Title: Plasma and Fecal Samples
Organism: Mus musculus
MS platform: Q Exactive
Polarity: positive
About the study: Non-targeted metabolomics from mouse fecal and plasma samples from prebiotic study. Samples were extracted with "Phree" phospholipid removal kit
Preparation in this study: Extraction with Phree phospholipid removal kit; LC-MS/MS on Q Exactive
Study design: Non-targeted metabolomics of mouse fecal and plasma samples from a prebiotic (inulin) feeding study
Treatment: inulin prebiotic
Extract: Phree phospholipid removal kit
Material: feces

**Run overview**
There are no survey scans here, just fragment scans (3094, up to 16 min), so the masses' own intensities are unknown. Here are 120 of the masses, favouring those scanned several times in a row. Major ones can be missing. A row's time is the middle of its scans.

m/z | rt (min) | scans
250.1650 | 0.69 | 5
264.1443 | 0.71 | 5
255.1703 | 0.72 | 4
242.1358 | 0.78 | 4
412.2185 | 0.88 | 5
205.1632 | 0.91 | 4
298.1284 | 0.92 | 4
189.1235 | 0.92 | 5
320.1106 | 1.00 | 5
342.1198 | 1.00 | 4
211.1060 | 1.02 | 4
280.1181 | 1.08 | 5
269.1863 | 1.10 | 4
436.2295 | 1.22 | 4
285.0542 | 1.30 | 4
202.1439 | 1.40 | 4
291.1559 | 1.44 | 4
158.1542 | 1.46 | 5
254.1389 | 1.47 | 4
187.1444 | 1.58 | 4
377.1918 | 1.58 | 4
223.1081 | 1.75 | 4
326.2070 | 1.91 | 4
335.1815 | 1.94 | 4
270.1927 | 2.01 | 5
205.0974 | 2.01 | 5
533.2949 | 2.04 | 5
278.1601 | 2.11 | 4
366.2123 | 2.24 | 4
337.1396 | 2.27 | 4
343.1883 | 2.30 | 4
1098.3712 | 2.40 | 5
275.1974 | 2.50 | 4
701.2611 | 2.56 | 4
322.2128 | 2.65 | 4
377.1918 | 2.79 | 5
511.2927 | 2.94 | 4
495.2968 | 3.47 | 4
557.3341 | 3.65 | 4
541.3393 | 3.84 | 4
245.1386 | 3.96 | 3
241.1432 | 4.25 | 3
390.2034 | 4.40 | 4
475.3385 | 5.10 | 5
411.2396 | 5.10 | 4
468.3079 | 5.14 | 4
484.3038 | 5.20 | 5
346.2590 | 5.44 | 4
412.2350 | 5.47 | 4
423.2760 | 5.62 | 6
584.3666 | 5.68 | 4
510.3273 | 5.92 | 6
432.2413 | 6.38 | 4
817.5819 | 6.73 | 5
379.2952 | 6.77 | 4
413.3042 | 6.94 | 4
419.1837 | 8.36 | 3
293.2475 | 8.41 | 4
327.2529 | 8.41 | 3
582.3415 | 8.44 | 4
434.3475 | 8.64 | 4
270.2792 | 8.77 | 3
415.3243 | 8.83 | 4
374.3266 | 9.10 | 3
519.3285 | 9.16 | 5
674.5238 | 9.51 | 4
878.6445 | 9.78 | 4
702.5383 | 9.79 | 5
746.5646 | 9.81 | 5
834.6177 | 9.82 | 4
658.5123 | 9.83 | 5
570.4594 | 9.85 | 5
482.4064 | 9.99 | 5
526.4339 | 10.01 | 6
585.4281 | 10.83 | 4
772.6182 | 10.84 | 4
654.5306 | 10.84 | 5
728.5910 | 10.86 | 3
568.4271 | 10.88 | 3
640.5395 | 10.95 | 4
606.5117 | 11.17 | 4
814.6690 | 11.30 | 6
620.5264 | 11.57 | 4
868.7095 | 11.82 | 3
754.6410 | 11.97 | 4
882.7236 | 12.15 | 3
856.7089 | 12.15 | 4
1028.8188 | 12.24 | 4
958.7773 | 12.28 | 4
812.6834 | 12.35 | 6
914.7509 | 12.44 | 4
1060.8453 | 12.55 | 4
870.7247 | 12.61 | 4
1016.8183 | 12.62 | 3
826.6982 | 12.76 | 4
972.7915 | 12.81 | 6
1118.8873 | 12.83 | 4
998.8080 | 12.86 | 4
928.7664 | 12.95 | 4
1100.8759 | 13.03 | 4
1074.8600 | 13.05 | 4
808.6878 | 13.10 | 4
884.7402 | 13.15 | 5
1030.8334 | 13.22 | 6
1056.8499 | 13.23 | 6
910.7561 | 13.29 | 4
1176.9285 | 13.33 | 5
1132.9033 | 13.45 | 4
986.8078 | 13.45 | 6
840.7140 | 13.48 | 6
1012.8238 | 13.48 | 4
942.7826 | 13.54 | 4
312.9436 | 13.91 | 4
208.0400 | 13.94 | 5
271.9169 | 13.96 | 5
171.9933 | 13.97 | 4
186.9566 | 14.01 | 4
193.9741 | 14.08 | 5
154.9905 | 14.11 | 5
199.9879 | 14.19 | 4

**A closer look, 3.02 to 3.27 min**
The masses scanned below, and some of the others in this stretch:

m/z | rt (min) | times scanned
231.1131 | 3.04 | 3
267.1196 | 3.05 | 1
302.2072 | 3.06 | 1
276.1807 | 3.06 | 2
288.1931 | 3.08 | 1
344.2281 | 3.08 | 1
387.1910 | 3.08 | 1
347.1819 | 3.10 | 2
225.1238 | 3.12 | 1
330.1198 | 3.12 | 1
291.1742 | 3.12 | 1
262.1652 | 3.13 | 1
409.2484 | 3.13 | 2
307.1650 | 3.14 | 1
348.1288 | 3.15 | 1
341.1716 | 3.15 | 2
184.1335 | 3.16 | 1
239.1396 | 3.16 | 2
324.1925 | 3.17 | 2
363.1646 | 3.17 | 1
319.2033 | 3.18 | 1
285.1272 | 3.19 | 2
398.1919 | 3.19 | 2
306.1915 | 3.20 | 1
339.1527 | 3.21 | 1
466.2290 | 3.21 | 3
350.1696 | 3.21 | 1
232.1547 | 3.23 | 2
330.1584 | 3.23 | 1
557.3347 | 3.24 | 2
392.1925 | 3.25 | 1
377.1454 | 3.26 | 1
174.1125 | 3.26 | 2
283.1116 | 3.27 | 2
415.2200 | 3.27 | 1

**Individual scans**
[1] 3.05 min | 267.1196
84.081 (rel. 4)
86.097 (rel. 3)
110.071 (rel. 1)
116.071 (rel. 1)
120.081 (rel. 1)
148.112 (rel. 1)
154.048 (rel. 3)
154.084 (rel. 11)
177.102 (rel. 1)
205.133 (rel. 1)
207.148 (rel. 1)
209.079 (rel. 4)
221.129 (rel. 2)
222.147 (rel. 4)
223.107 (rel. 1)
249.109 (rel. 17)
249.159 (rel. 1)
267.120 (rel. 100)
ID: Neutral losses: H2O to 249.109. By mass alone: 148.112 C10H14N+, 120.081 C8H10N+, 116.071 C5H10NO2+, 110.071 C5H8N3+.

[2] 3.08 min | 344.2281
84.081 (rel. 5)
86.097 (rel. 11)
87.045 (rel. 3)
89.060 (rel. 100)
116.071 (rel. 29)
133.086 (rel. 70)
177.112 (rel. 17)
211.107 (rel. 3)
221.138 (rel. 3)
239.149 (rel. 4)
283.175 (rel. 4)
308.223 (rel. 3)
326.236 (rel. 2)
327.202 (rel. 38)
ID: Ion formula C14H34NO8+; adduct and structure open. Estimated probability 1.00. Class: Organooxygen compounds.
Fragment ions:
- m/z 89.060 C4H9O2+
- m/z 133.086 C6H13O3+
- m/z 177.112 C8H17O4+
- m/z 283.175 C12H27O7+
- m/z 327.202 C14H31O8+

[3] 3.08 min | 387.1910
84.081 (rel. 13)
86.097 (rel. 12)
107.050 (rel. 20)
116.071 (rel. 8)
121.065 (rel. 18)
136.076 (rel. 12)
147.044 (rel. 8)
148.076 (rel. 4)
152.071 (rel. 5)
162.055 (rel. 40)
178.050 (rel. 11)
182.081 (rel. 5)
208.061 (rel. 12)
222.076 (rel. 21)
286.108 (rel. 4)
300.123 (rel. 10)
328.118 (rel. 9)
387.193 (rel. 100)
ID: C21H27N2O5+; most likely C21H27N2O5 as [M]+. No structure assigned. Estimated probability 0.91. Class: Carboxylic acids and derivatives.
Structure candidates for C21H27N2O5 [M]+, most likely first:
- C[N+](C)(C)C(Cc1ccc(O)cc1)C(=O)NC(Cc1ccc(O)cc1)C(=O)O (in silico): 22%
- other: 78%
Fragment ions:
- m/z 84.081 C5H10N+
- m/z 86.097 C5H12N+
- m/z 107.050 C7H7O+
- m/z 116.071 C5H10NO2+
- m/z 121.065 C8H9O+
- m/z 136.076 C8H10NO+
- m/z 147.044 C9H7O2+
- m/z 148.076 C9H10NO+
- m/z 152.071 C8H10NO2+
- m/z 162.055 C9H8NO2+
- m/z 178.050 C9H8NO3+
- m/z 182.081 C9H12NO3+
- m/z 208.061 C10H10NO4+
- m/z 222.076 C11H12NO4+
- m/z 286.108 C16H16NO4+
- m/z 300.123 C17H18NO4+
- m/z 328.118 C18H18NO5+
- m/z 387.193 C21H27N2O5+ precursor

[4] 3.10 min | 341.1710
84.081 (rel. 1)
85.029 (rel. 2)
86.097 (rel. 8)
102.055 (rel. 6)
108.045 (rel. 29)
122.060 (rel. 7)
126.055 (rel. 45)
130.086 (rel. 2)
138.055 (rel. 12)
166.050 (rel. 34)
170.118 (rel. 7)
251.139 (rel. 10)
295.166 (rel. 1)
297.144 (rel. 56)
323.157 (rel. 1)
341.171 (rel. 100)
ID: Reads as metal adduct ion. Estimated probability 0.56.

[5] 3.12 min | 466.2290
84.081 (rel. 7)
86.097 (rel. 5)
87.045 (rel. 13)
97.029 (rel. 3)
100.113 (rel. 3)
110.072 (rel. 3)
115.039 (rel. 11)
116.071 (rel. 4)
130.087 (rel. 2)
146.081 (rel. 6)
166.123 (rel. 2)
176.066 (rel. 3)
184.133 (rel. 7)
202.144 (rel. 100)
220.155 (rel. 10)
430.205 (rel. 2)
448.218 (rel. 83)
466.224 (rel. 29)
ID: Neutral losses: H2O to 448.218. Tentative formulas, best first: C20H36NO11+, score 0.84. If right, neutral C20H35NO11, [M+H]+. Under C20H36NO11+: fragments: 448.218 C20H34NO10+, 220.155 C10H22NO4+, 202.144 C10H20NO3+, 184.133 C10H18NO2+, 146.081 C6H12NO3+, 116.071 C5H10NO2+, 115.039 C5H7O3+, 87.045 C4H7O2+, 86.097 C5H12N+, 84.081 C5H10N+.

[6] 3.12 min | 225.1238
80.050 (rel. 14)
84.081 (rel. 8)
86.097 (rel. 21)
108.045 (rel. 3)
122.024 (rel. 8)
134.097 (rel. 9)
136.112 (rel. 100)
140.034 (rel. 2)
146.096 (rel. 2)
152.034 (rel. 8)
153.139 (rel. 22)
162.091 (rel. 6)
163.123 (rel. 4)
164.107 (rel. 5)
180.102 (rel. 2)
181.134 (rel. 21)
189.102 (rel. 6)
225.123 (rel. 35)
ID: C11H17N2O3+; most likely C11H16N2O3 as [M+H]+. No structure assigned. Estimated probability 0.95.
Structure candidates for C11H16N2O3 [M+H]+, most likely first:
- NCCCCCn1c(C=O)ccc1C(=O)O (in silico): 12%
- other: 88%
Fragment ions:
- m/z 80.050 C5H6N+
- m/z 84.081 C5H10N+
- m/z 86.097 C5H12N+
- m/z 122.024 C6H4NO2+
- m/z 134.097 C9H12N+
- m/z 136.112 C9H14N+
- m/z 152.034 C7H6NO3+
- m/z 153.139 C9H17N2+
- m/z 162.091 C10H12NO+
- m/z 164.107 C10H14NO+
- m/z 181.134 C10H17N2O+
- m/z 189.102 C11H13N2O+
- m/z 225.123 C11H17N2O3+ precursor

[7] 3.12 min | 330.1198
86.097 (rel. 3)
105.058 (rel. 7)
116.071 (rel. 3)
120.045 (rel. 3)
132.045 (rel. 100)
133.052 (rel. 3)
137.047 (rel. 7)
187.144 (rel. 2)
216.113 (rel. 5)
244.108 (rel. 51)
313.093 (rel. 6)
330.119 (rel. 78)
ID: C15H16N5O4+; most likely C15H15N5O4 as [M+H]+. No structure assigned. A better scan would help confirm this. Estimated probability 0.72.
Fragment ions:
- m/z 132.045 C8H6NO+
- m/z 216.113 C12H14N3O+
- m/z 244.108 C13H14N3O2+
- m/z 313.093 C15H13N4O4+
- m/z 330.119 C15H16N5O4+ precursor

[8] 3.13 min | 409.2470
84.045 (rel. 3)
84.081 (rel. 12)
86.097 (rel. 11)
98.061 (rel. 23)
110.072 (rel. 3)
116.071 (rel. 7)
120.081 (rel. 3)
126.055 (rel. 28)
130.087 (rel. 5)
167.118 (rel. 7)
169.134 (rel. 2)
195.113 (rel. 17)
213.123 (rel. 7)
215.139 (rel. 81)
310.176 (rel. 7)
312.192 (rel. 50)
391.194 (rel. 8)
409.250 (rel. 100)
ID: By mass alone: 130.087 C6H12NO2+, 126.055 C6H8NO2+, 116.071 C5H10NO2+, 98.061 C5H8NO+, 86.097 C5H12N+, 84.081 C5H10N+.

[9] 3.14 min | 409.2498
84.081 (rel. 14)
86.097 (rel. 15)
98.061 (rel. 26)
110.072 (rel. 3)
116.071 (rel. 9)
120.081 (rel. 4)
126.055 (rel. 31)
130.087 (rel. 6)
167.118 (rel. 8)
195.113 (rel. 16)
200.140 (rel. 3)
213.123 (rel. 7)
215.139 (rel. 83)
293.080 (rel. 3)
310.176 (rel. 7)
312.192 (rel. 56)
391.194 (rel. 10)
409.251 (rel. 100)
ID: By mass alone: 130.087 C6H12NO2+, 126.055 C6H8NO2+, 120.081 C8H10N+, 116.071 C5H10NO2+, 98.061 C5H8NO+, 86.097 C5H12N+, 84.081 C5H10N+.

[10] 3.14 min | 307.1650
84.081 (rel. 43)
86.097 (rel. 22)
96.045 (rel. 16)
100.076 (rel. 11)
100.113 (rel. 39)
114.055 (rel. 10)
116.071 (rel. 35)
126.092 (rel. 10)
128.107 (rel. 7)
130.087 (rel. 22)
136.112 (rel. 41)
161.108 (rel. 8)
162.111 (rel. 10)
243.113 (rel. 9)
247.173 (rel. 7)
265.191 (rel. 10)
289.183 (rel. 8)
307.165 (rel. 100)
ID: C16H23N2O4+; most likely C16H22N2O4 as [M+H]+. No structure assigned. Estimated probability 0.75.
Fragment ions:
- m/z 84.081 C5H10N+
- m/z 86.097 C5H12N+
- m/z 96.045 C5H6NO+
- m/z 100.076 C5H10NO+
- m/z 100.113 C6H14N+
- m/z 114.055 C5H8NO2+
- m/z 116.071 C5H10NO2+
- m/z 126.092 C7H12NO+
- m/z 128.107 C7H14NO+
- m/z 130.087 C6H12NO2+
- m/z 136.112 C9H14N+
- m/z 161.108 C10H13N2+
- m/z 243.113 C14H15N2O2+
- m/z 307.165 C16H23N2O4+ precursor

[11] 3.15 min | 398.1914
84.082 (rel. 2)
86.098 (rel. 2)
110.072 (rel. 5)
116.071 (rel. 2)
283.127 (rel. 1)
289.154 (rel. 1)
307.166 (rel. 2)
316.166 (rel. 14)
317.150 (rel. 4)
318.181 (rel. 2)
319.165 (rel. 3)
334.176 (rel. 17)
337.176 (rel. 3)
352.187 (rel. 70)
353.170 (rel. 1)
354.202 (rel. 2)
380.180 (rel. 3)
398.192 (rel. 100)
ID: Best ion formula, uncertain: C18H28N3O7+. Estimated probability 0.64.
Fragment ions:
- m/z 110.072 C5H8N3+
- m/z 316.166 C17H22N3O3+
- m/z 317.150 C17H21N2O4+
- m/z 319.165 C17H23N2O4+
- m/z 334.176 C17H24N3O4+
- m/z 337.176 C17H25N2O5+
- m/z 352.187 C17H26N3O5+
- m/z 398.192 C18H28N3O7+ precursor

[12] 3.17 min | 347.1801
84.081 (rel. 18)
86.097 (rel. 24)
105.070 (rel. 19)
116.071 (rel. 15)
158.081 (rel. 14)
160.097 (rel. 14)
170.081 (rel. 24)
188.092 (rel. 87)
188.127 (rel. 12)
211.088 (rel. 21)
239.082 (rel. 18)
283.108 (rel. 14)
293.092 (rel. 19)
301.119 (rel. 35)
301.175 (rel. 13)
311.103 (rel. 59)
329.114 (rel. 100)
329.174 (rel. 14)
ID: Best ion formula, uncertain: C15H27N2O7+. A better scan would help confirm this.

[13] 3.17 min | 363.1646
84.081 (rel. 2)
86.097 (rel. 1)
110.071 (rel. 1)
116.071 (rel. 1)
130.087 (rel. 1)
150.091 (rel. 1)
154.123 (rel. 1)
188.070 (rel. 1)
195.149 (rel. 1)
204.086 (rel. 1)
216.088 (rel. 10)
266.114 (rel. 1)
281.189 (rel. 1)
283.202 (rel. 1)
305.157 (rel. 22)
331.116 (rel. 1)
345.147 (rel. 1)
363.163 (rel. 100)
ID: By mass alone: 86.097 C5H12N+, 84.081 C5H10N+.

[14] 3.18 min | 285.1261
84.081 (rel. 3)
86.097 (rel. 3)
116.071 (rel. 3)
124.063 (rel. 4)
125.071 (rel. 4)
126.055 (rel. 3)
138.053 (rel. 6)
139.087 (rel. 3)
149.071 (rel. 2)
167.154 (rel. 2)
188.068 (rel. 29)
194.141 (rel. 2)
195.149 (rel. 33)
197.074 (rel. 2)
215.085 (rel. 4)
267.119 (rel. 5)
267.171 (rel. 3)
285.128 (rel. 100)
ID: By mass alone: 167.154 C10H19N2+, 126.055 C6H8NO2+, 125.071 C6H9N2O+, 116.071 C5H10NO2+, 86.097 C5H12N+, 84.081 C5H10N+.

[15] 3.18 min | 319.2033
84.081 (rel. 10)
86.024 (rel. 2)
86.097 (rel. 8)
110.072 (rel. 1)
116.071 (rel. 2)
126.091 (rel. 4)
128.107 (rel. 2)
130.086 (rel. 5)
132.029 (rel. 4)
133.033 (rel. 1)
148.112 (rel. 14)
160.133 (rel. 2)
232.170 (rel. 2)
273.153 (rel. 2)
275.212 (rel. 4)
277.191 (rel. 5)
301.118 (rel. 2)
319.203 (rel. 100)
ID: C18H27N2O3+; most likely C18H26N2O3 as [M+H]+. No structure assigned. Estimated probability 0.76.
Fragment ions:
- m/z 84.081 C5H10N+
- m/z 86.024 C3H4NO2+
- m/z 86.097 C5H12N+
- m/z 116.071 C5H10NO2+
- m/z 126.091 C7H12NO+
- m/z 128.107 C7H14NO+
- m/z 130.086 C6H12NO2+
- m/z 148.112 C10H14N+
- m/z 160.133 C8H18NO2+
- m/z 232.170 C15H22NO+
- m/z 275.212 C17H27N2O+
- m/z 277.191 C16H25N2O2+
- m/z 319.203 C18H27N2O3+ precursor

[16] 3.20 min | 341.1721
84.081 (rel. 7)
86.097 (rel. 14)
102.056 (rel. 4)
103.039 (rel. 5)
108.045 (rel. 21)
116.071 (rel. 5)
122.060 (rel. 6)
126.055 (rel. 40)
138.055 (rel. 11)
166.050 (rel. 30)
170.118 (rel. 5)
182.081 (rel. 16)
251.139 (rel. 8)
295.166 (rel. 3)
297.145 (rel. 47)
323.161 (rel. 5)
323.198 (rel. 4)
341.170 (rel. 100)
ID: Reads as metal adduct ion. Estimated probability 0.56.

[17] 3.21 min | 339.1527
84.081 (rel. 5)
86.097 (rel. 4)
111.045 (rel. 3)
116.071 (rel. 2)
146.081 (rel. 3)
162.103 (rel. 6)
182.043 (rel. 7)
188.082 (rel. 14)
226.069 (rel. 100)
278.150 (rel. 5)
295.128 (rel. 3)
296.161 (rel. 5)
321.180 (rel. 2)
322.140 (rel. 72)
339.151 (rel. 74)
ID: By mass alone: 162.103 C9H12N3+, 84.081 C5H10N+.

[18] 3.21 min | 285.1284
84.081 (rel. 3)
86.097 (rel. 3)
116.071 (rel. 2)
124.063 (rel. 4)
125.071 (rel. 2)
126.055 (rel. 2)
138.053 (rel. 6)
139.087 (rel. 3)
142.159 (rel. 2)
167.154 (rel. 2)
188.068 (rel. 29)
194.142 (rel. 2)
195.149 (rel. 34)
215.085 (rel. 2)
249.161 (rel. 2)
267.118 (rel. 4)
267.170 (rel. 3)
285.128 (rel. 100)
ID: Neutral losses: H2O to 267.118. By mass alone: 167.154 C10H19N2+, 142.159 C9H20N+, 126.055 C6H8NO2+, 125.071 C6H9N2O+, 116.071 C5H10NO2+, 86.097 C5H12N+, 84.081 C5H10N+.

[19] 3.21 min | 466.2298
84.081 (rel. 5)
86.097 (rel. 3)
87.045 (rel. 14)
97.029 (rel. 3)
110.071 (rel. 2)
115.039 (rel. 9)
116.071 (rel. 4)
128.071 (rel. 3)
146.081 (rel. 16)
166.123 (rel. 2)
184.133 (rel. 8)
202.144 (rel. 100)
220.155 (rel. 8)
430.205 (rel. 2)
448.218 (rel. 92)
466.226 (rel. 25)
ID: Tentative formulas, best first: C20H36NO11+, score 0.63. If right, neutral C20H35NO11, [M+H]+. Under C20H36NO11+: fragments: 448.218 C20H34NO10+, 220.155 C10H22NO4+, 202.144 C10H20NO3+, 184.133 C10H18NO2+, 146.081 C6H12NO3+, 116.071 C5H10NO2+, 115.039 C5H7O3+, 87.045 C4H7O2+, 84.081 C5H10N+.

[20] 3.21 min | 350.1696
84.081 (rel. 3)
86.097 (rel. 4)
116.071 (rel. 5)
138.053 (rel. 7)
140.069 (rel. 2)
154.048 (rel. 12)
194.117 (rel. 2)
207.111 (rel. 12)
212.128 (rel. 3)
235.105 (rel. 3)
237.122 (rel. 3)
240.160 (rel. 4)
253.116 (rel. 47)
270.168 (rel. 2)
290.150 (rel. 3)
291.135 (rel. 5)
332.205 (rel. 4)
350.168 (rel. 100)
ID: By mass alone: 116.071 C5H10NO2+, 86.097 C5H12N+, 84.081 C5H10N+.

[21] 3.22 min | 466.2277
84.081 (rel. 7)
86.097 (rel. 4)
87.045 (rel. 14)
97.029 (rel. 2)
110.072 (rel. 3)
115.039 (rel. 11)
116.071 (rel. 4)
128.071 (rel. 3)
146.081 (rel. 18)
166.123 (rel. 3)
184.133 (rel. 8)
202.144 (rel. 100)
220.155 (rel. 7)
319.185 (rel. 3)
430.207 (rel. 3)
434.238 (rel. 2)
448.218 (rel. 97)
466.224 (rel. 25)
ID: Formula C20H35NO11 ([M+H]+), rings plus double bonds: 4. No structure assigned.
Fragment ions:
- m/z 84.081 C5H10N+
- m/z 86.097 C5H12N+
- m/z 87.045 C4H7O2+
- m/z 115.039 C5H7O3+
- m/z 146.081 C6H12NO3+
- m/z 184.133 C10H18NO2+
- m/z 202.144 C10H20NO3+
- m/z 220.155 C10H22NO4+
- m/z 448.218 C20H34NO10+
- m/z 466.224 C20H36NO11+ precursor

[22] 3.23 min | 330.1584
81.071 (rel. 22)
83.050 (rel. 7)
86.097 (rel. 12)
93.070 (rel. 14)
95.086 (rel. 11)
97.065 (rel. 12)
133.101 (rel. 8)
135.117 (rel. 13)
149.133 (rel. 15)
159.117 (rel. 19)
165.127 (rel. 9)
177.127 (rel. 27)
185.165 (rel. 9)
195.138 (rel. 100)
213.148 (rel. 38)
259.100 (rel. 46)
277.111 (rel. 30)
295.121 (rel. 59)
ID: Neutral losses: H2O + NH3 to 295.121. By mass alone: 159.117 C12H15+, 149.133 C11H17+, 135.117 C10H15+, 133.101 C10H13+, 97.065 C6H9O+, 95.086 C7H11+, 93.070 C7H9+, 86.097 C5H12N+, 83.050 C5H7O+, 81.071 C6H9+.

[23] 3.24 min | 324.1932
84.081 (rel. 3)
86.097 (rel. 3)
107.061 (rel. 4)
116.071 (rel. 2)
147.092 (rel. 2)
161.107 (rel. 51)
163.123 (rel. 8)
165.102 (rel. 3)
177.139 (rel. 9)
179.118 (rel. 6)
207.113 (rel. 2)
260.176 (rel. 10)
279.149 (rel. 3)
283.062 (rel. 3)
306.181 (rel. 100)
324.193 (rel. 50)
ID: Best ion formula, uncertain: C16H26N3O4+. A better scan would help confirm this. Estimated probability 0.74.
Fragment ions:
- m/z 161.107 C10H13N2+
- m/z 163.123 C10H15N2+
- m/z 177.139 C11H17N2+
- m/z 179.118 C10H15N2O+
- m/z 260.176 C15H22N3O+
- m/z 306.181 C16H24N3O3+
- m/z 324.193 C16H26N3O4+ precursor

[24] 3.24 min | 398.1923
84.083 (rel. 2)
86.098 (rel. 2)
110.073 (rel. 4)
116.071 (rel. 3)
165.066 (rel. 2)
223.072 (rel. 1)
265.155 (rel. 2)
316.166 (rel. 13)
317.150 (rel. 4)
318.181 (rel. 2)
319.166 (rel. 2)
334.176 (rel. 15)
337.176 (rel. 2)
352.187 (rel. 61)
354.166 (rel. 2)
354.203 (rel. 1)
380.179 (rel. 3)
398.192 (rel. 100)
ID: Best ion formula, uncertain: C18H28N3O7+. Estimated probability 0.64.
Fragment ions:
- m/z 116.071 C5H10NO2+
- m/z 316.166 C17H22N3O3+
- m/z 317.150 C17H21N2O4+
- m/z 319.166 C17H23N2O4+
- m/z 334.176 C17H24N3O4+
- m/z 337.176 C17H25N2O5+
- m/z 352.187 C17H26N3O5+
- m/z 354.166 C16H24N3O6+
- m/z 398.192 C18H28N3O7+ precursor

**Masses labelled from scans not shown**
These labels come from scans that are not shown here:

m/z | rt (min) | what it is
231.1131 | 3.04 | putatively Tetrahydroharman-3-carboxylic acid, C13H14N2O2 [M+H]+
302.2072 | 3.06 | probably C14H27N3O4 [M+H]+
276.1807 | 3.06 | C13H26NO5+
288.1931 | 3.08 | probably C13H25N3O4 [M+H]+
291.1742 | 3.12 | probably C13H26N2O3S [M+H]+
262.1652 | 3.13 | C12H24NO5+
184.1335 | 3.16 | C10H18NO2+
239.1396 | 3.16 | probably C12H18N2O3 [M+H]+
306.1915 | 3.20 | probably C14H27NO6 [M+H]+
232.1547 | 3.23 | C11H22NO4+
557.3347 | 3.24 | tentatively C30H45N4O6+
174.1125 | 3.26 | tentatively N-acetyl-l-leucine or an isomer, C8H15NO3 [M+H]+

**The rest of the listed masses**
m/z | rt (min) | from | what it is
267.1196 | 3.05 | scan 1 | not assigned
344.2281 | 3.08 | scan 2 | C14H34NO8+
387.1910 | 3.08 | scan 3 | probably C21H27N2O5 [M]+
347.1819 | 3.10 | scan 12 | tentatively C15H27N2O7+
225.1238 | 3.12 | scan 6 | probably C11H16N2O3 [M+H]+
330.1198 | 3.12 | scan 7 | probably C15H15N5O4 [M+H]+
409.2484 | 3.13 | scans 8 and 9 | not assigned
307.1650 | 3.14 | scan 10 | probably C16H22N2O4 [M+H]+
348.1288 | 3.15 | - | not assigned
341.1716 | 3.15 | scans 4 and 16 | probably a metal adduct ion
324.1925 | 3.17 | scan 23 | tentatively C16H26N3O4+
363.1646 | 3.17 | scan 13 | not assigned
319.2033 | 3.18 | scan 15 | probably C18H26N2O3 [M+H]+
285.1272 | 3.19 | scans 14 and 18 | not assigned
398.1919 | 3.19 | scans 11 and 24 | tentatively C18H28N3O7+
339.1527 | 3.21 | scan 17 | not assigned
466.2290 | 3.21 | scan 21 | probably C20H35NO11 [M+H]+
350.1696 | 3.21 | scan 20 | not assigned
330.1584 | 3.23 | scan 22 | not assigned
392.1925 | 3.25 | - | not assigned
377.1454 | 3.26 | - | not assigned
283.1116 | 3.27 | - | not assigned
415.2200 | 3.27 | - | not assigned